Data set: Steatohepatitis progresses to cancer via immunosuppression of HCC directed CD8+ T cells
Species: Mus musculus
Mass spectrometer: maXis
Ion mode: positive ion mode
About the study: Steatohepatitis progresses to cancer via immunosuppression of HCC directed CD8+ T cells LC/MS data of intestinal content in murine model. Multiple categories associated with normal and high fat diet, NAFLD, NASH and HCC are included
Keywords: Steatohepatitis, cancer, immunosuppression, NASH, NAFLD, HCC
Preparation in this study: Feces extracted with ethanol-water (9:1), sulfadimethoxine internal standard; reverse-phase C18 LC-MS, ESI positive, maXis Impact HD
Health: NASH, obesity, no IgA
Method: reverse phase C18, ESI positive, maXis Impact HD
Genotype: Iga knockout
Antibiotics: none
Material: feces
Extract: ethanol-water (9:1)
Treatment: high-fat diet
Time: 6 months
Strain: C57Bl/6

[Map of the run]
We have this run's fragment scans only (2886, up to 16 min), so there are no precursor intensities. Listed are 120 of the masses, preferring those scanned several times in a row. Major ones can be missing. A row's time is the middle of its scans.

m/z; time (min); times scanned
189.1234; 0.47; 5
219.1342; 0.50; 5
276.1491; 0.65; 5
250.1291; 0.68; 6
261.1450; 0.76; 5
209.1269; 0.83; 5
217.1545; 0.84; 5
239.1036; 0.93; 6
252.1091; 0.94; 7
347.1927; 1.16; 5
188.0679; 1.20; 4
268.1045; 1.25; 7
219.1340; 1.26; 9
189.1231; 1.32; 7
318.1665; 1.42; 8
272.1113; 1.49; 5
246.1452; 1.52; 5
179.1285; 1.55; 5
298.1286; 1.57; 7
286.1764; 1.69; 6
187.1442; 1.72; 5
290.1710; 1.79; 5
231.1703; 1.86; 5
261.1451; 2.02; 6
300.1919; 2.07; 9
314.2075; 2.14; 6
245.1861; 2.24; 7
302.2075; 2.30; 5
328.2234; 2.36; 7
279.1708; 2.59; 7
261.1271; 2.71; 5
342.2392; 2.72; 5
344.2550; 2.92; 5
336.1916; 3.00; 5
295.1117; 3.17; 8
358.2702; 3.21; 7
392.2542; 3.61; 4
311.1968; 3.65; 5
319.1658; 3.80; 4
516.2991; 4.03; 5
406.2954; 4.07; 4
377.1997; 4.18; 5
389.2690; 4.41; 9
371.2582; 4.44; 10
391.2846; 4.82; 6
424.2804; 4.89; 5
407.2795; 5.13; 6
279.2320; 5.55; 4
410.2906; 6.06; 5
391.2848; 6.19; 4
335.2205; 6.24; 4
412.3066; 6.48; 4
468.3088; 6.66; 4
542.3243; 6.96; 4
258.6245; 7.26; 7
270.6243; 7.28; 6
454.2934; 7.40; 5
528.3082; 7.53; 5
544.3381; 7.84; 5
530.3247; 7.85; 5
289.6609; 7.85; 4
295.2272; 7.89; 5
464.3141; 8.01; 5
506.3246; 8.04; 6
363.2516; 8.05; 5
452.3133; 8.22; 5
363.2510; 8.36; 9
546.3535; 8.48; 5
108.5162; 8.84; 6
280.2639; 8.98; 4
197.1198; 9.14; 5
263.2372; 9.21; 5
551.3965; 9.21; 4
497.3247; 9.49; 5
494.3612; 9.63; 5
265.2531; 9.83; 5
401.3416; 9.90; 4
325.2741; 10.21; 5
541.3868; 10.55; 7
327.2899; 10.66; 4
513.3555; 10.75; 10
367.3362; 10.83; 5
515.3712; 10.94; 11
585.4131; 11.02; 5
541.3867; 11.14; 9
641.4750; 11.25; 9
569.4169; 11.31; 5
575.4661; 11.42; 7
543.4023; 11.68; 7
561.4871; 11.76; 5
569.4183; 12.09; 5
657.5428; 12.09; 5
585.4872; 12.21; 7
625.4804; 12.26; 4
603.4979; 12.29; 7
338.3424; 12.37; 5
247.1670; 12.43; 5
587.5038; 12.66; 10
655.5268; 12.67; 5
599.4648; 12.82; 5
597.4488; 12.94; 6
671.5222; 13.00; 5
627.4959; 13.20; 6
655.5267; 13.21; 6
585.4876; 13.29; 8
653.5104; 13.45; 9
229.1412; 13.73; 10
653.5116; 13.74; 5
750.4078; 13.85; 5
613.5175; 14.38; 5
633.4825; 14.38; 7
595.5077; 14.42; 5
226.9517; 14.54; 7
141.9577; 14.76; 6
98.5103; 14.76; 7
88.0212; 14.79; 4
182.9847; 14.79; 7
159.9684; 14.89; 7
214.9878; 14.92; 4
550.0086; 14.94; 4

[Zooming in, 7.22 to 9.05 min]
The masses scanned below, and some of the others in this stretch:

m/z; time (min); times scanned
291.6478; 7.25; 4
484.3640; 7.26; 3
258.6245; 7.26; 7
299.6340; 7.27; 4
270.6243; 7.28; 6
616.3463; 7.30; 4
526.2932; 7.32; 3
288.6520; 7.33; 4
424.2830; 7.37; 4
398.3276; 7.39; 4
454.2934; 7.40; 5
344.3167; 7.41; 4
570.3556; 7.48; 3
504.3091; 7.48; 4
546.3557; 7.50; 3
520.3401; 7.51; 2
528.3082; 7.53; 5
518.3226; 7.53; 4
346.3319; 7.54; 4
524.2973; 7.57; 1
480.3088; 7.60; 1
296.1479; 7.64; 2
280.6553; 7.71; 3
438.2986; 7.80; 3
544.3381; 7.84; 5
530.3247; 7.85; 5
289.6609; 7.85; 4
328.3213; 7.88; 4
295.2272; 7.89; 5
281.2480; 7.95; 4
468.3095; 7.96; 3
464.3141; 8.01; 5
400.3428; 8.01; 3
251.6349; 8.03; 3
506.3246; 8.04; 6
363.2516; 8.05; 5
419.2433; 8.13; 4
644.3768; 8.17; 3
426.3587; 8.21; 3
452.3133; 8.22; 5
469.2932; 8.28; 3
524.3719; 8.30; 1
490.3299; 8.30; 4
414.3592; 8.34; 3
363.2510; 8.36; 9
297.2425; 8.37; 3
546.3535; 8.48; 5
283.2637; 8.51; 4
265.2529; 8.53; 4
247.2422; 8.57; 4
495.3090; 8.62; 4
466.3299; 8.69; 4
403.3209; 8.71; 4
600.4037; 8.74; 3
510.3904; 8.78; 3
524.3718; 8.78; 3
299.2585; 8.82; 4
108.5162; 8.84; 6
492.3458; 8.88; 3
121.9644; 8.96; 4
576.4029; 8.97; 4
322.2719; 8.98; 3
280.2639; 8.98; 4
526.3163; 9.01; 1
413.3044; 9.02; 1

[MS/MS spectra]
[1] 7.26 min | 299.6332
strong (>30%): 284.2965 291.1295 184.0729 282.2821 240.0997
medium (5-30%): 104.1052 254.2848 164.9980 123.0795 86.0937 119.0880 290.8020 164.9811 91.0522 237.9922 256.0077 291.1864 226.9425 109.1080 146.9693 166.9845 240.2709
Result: Formula: undetermined. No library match.

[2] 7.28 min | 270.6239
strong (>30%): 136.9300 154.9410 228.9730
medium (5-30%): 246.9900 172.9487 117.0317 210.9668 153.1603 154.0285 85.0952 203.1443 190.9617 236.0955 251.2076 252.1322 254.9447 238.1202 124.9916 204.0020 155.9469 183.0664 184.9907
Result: Reads as inorganic or metal-containing ion. This scan alone may not settle the call.

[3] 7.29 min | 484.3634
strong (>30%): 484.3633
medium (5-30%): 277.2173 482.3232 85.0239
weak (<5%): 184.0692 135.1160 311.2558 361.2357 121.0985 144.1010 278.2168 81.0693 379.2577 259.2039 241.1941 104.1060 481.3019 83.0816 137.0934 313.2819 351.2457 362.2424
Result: Tentative composition C27H50NO6+. This scan alone may not settle the call.

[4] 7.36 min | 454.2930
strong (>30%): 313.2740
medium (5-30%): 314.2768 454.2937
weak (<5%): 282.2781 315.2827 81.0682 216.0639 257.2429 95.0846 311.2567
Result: Composition C21H45NO7P+; not identified further. This scan alone may not settle the call.

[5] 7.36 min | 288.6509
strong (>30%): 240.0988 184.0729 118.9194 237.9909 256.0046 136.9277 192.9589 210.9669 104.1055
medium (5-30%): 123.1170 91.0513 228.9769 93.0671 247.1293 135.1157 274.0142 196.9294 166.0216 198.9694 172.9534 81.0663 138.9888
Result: Formula: undetermined. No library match.

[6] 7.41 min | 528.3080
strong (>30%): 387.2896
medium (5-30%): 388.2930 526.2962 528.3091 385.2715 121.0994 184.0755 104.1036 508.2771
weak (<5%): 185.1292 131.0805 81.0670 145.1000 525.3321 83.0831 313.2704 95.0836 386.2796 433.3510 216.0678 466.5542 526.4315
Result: Composition C27H47NO7P+; not identified further. This scan alone may not settle the call.

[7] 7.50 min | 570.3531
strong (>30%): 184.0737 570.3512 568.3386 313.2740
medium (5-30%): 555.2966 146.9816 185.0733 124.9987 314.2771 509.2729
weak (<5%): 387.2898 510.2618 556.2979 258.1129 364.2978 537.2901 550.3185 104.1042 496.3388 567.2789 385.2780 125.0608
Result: Tentative composition C28H54NNaO7P+. The call may need more than this one scan.

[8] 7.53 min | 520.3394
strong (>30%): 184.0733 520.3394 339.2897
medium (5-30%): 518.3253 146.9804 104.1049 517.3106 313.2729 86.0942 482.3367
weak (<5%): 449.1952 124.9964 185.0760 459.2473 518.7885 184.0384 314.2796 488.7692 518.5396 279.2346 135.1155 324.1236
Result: A weak lead: LPC 18:2, C26H50NO7P, [M+H]+. This scan alone may not settle the call.
Fragment ions:
  184.0733: C5H15NO4P+
  313.2729: C19H37O3+
  339.2897: C24H37N+•
  520.3394: C26H51NO7P+ precursor

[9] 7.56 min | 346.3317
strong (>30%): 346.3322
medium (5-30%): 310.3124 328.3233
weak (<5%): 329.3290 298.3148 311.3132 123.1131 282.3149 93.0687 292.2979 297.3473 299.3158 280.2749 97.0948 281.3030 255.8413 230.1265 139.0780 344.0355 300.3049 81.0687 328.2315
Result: Precursor loses 3 H2O to 292.2979, CH2O2 + H2O to 282.3149. Formula: undetermined. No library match.

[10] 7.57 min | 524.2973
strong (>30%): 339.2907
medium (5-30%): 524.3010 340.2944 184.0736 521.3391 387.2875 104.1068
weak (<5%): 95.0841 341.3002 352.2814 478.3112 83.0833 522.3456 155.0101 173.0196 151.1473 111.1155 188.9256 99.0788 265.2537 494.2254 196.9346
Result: Tentative composition C24H47NO9P+. This scan alone may not settle the call.

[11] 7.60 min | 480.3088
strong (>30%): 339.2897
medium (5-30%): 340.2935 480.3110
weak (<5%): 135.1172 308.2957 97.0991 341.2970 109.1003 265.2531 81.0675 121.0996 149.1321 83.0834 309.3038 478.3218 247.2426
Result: Composition C23H47NO7P+; not identified further. This scan alone may not settle the call.

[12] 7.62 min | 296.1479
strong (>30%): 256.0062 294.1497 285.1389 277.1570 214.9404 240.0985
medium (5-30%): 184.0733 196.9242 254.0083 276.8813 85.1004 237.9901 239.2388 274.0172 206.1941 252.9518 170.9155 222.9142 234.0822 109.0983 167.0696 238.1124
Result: By mass alone: 167.0696 C9H11O3+, 85.1004 C6H13+. Formula: undetermined. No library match.

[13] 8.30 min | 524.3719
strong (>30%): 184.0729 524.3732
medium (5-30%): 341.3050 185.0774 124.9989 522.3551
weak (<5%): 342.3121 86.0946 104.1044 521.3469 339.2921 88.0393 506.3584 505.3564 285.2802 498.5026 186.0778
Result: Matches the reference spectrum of LPC 18:0: C26H54NO7P, ion [M+H]+. Alternative with the same formula: LPC 18:0 or its isomer PC O-18:0. Class: lysophosphatidylcholine.
Fragment ions:
  124.9989: C2H6O4P+
  184.0729: C5H15NO4P+
  341.3050: C24H39N+•
  506.3584: C26H53NO6P+
  524.3732: C26H55NO7P+ precursor

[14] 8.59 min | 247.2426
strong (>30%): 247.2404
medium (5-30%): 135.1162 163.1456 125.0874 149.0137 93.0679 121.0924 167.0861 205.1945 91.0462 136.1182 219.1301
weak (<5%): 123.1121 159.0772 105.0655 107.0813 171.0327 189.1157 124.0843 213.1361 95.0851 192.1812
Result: Tentative composition C18H31+.

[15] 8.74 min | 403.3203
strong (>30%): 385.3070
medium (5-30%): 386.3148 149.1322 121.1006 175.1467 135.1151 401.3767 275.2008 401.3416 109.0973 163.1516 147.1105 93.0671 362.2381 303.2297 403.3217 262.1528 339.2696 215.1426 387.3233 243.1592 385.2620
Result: Tentative composition C26H43O3+.
Fragment ions:
  121.1006: C9H13+
  135.1151: C10H15+
  149.1322: C11H17+
  175.1467: C13H19+
  215.1426: C15H19O+
  303.2297: C20H31O2+
  385.3070: C26H41O2+
  386.3148: C26H42O2+•
  403.3217: C26H43O3+ precursor

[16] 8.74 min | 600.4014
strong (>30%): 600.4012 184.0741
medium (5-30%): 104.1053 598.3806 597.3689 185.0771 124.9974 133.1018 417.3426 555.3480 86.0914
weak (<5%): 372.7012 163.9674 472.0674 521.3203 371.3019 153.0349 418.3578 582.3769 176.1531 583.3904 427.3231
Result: A weak lead: LPC 24:4, C32H58NO7P, [M+H]+. This scan alone may not settle the call.

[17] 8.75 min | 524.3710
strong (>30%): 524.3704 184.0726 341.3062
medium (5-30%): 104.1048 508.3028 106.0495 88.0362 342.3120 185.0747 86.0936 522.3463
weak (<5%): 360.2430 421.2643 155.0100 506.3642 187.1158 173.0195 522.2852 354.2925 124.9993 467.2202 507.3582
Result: Composition C26H55NO7P+; not identified further. Likely class: Glycerophospholipids. This scan alone may not settle the call.
Fragment ions:
  106.0495: C3H8NO3+
  124.9993: C2H6O4P+
  155.0100: C3H8O5P+
  173.0195: C3H10O6P+
  184.0726: C5H15NO4P+
  341.3062: C24H39N+•
  524.3704: C26H55NO7P+ precursor

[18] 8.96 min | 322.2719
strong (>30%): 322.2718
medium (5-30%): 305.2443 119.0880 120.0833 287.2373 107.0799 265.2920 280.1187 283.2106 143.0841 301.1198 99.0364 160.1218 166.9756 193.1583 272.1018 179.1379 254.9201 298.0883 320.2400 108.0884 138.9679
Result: Composition C18H37NNaO2+; not identified further. This ion alone may not settle the call.

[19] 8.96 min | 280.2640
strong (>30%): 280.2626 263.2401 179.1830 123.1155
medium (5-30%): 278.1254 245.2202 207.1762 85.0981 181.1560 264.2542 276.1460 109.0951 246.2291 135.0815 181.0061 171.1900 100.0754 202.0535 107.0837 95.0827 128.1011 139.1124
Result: Tentative composition C18H34NO+. Some main peaks are unassigned, so the spectrum may be mixed.

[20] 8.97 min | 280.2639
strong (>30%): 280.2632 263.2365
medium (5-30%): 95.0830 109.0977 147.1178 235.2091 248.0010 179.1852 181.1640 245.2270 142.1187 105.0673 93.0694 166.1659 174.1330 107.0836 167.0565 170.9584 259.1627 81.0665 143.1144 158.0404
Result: Tentative composition C18H34NO+.

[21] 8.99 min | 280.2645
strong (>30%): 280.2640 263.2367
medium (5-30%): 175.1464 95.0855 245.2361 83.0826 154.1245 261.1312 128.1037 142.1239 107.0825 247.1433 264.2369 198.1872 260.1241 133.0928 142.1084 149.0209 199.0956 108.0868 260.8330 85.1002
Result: Precursor loses NH3 to 263.2367. By mass alone: 95.0855 C7H11+. Formula: undetermined. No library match.

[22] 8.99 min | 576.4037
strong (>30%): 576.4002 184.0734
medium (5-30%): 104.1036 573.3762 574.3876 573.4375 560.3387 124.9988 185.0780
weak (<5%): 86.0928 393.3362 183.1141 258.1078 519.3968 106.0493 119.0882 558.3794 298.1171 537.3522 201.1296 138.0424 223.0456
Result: Composition C30H59NO7P+; not identified further.

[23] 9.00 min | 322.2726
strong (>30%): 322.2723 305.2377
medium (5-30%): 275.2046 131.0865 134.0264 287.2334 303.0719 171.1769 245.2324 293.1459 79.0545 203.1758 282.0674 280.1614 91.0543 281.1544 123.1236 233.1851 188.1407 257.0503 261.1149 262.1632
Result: Precursor loses H2O + NH3 to 287.2334. Formula: undetermined. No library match.

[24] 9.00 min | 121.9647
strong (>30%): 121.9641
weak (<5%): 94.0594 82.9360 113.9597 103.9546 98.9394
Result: Reads as inorganic or metal-containing ion.

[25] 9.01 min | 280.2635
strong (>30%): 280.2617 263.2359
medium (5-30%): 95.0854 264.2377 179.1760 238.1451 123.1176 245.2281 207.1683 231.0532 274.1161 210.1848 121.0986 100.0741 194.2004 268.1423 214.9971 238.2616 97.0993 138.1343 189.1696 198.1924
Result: A weak lead: FA 18:2 amide, C18H33NO, [M+H]+.

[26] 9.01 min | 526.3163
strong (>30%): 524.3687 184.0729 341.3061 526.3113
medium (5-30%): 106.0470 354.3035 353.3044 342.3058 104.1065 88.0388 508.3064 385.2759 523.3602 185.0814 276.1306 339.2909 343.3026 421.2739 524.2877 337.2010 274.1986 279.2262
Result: Tentative composition C24H49NO9P+. This scan alone may not settle the call.

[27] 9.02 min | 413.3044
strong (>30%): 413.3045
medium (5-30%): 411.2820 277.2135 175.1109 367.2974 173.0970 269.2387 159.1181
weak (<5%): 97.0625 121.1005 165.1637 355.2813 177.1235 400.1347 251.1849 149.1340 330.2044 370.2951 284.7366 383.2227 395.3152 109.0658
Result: Composition C27H41O3+; not identified further. This scan alone may not settle the call.

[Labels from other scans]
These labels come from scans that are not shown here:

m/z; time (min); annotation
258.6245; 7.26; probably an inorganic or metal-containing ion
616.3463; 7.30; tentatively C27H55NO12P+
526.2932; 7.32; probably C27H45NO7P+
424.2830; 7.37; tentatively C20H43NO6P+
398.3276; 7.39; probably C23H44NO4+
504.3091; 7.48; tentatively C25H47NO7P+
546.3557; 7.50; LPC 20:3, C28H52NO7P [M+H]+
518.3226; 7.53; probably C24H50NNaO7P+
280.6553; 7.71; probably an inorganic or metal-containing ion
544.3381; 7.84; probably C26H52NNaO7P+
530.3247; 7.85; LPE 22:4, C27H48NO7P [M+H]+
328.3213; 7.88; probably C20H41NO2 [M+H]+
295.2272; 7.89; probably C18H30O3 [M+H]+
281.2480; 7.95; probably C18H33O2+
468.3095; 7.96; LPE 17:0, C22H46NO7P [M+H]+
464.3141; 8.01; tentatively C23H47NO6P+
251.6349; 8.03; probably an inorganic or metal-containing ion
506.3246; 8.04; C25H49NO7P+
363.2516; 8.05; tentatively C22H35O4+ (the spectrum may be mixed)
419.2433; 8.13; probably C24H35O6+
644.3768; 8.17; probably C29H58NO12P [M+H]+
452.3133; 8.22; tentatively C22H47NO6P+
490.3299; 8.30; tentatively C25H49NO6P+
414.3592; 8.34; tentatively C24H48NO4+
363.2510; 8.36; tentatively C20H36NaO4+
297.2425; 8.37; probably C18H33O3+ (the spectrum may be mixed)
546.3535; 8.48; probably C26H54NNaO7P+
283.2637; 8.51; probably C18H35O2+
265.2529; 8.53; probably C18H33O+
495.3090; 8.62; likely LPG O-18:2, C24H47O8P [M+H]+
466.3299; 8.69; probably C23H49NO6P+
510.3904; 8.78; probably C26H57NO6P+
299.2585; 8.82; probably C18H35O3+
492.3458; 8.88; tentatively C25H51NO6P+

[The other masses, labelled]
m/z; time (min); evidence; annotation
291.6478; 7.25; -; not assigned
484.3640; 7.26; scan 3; tentatively C27H50NO6+
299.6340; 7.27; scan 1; not assigned
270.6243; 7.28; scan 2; probably an inorganic or metal-containing ion
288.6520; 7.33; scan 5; not assigned
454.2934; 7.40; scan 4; probably C21H45NO7P+
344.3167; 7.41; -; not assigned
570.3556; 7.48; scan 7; tentatively C28H54NNaO7P+
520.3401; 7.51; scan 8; tentatively LPC 18:2, C26H50NO7P [M+H]+
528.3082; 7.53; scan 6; probably C27H47NO7P+
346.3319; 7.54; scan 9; not assigned
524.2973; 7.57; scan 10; tentatively C24H47NO9P+
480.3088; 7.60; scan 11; probably C23H47NO7P+
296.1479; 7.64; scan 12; not assigned
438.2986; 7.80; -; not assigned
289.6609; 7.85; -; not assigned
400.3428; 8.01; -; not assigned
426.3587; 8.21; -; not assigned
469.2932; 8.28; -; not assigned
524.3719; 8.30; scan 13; putatively LPC 18:0 or an isomer, C26H54NO7P [M+H]+
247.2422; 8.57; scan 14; tentatively C18H31+
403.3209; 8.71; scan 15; tentatively C26H43O3+
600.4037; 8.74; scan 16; tentatively LPC 24:4, C32H58NO7P [M+H]+
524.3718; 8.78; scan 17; probably C26H55NO7P+
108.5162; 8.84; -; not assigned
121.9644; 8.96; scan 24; probably an inorganic or metal-containing ion
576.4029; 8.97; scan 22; probably C30H59NO7P+
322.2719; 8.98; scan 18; probably C18H37NNaO2+
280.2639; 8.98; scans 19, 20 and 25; tentatively FA 18:2 amide, C18H33NO [M+H]+
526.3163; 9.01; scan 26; tentatively C24H49NO9P+
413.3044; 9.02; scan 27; probably C27H41O3+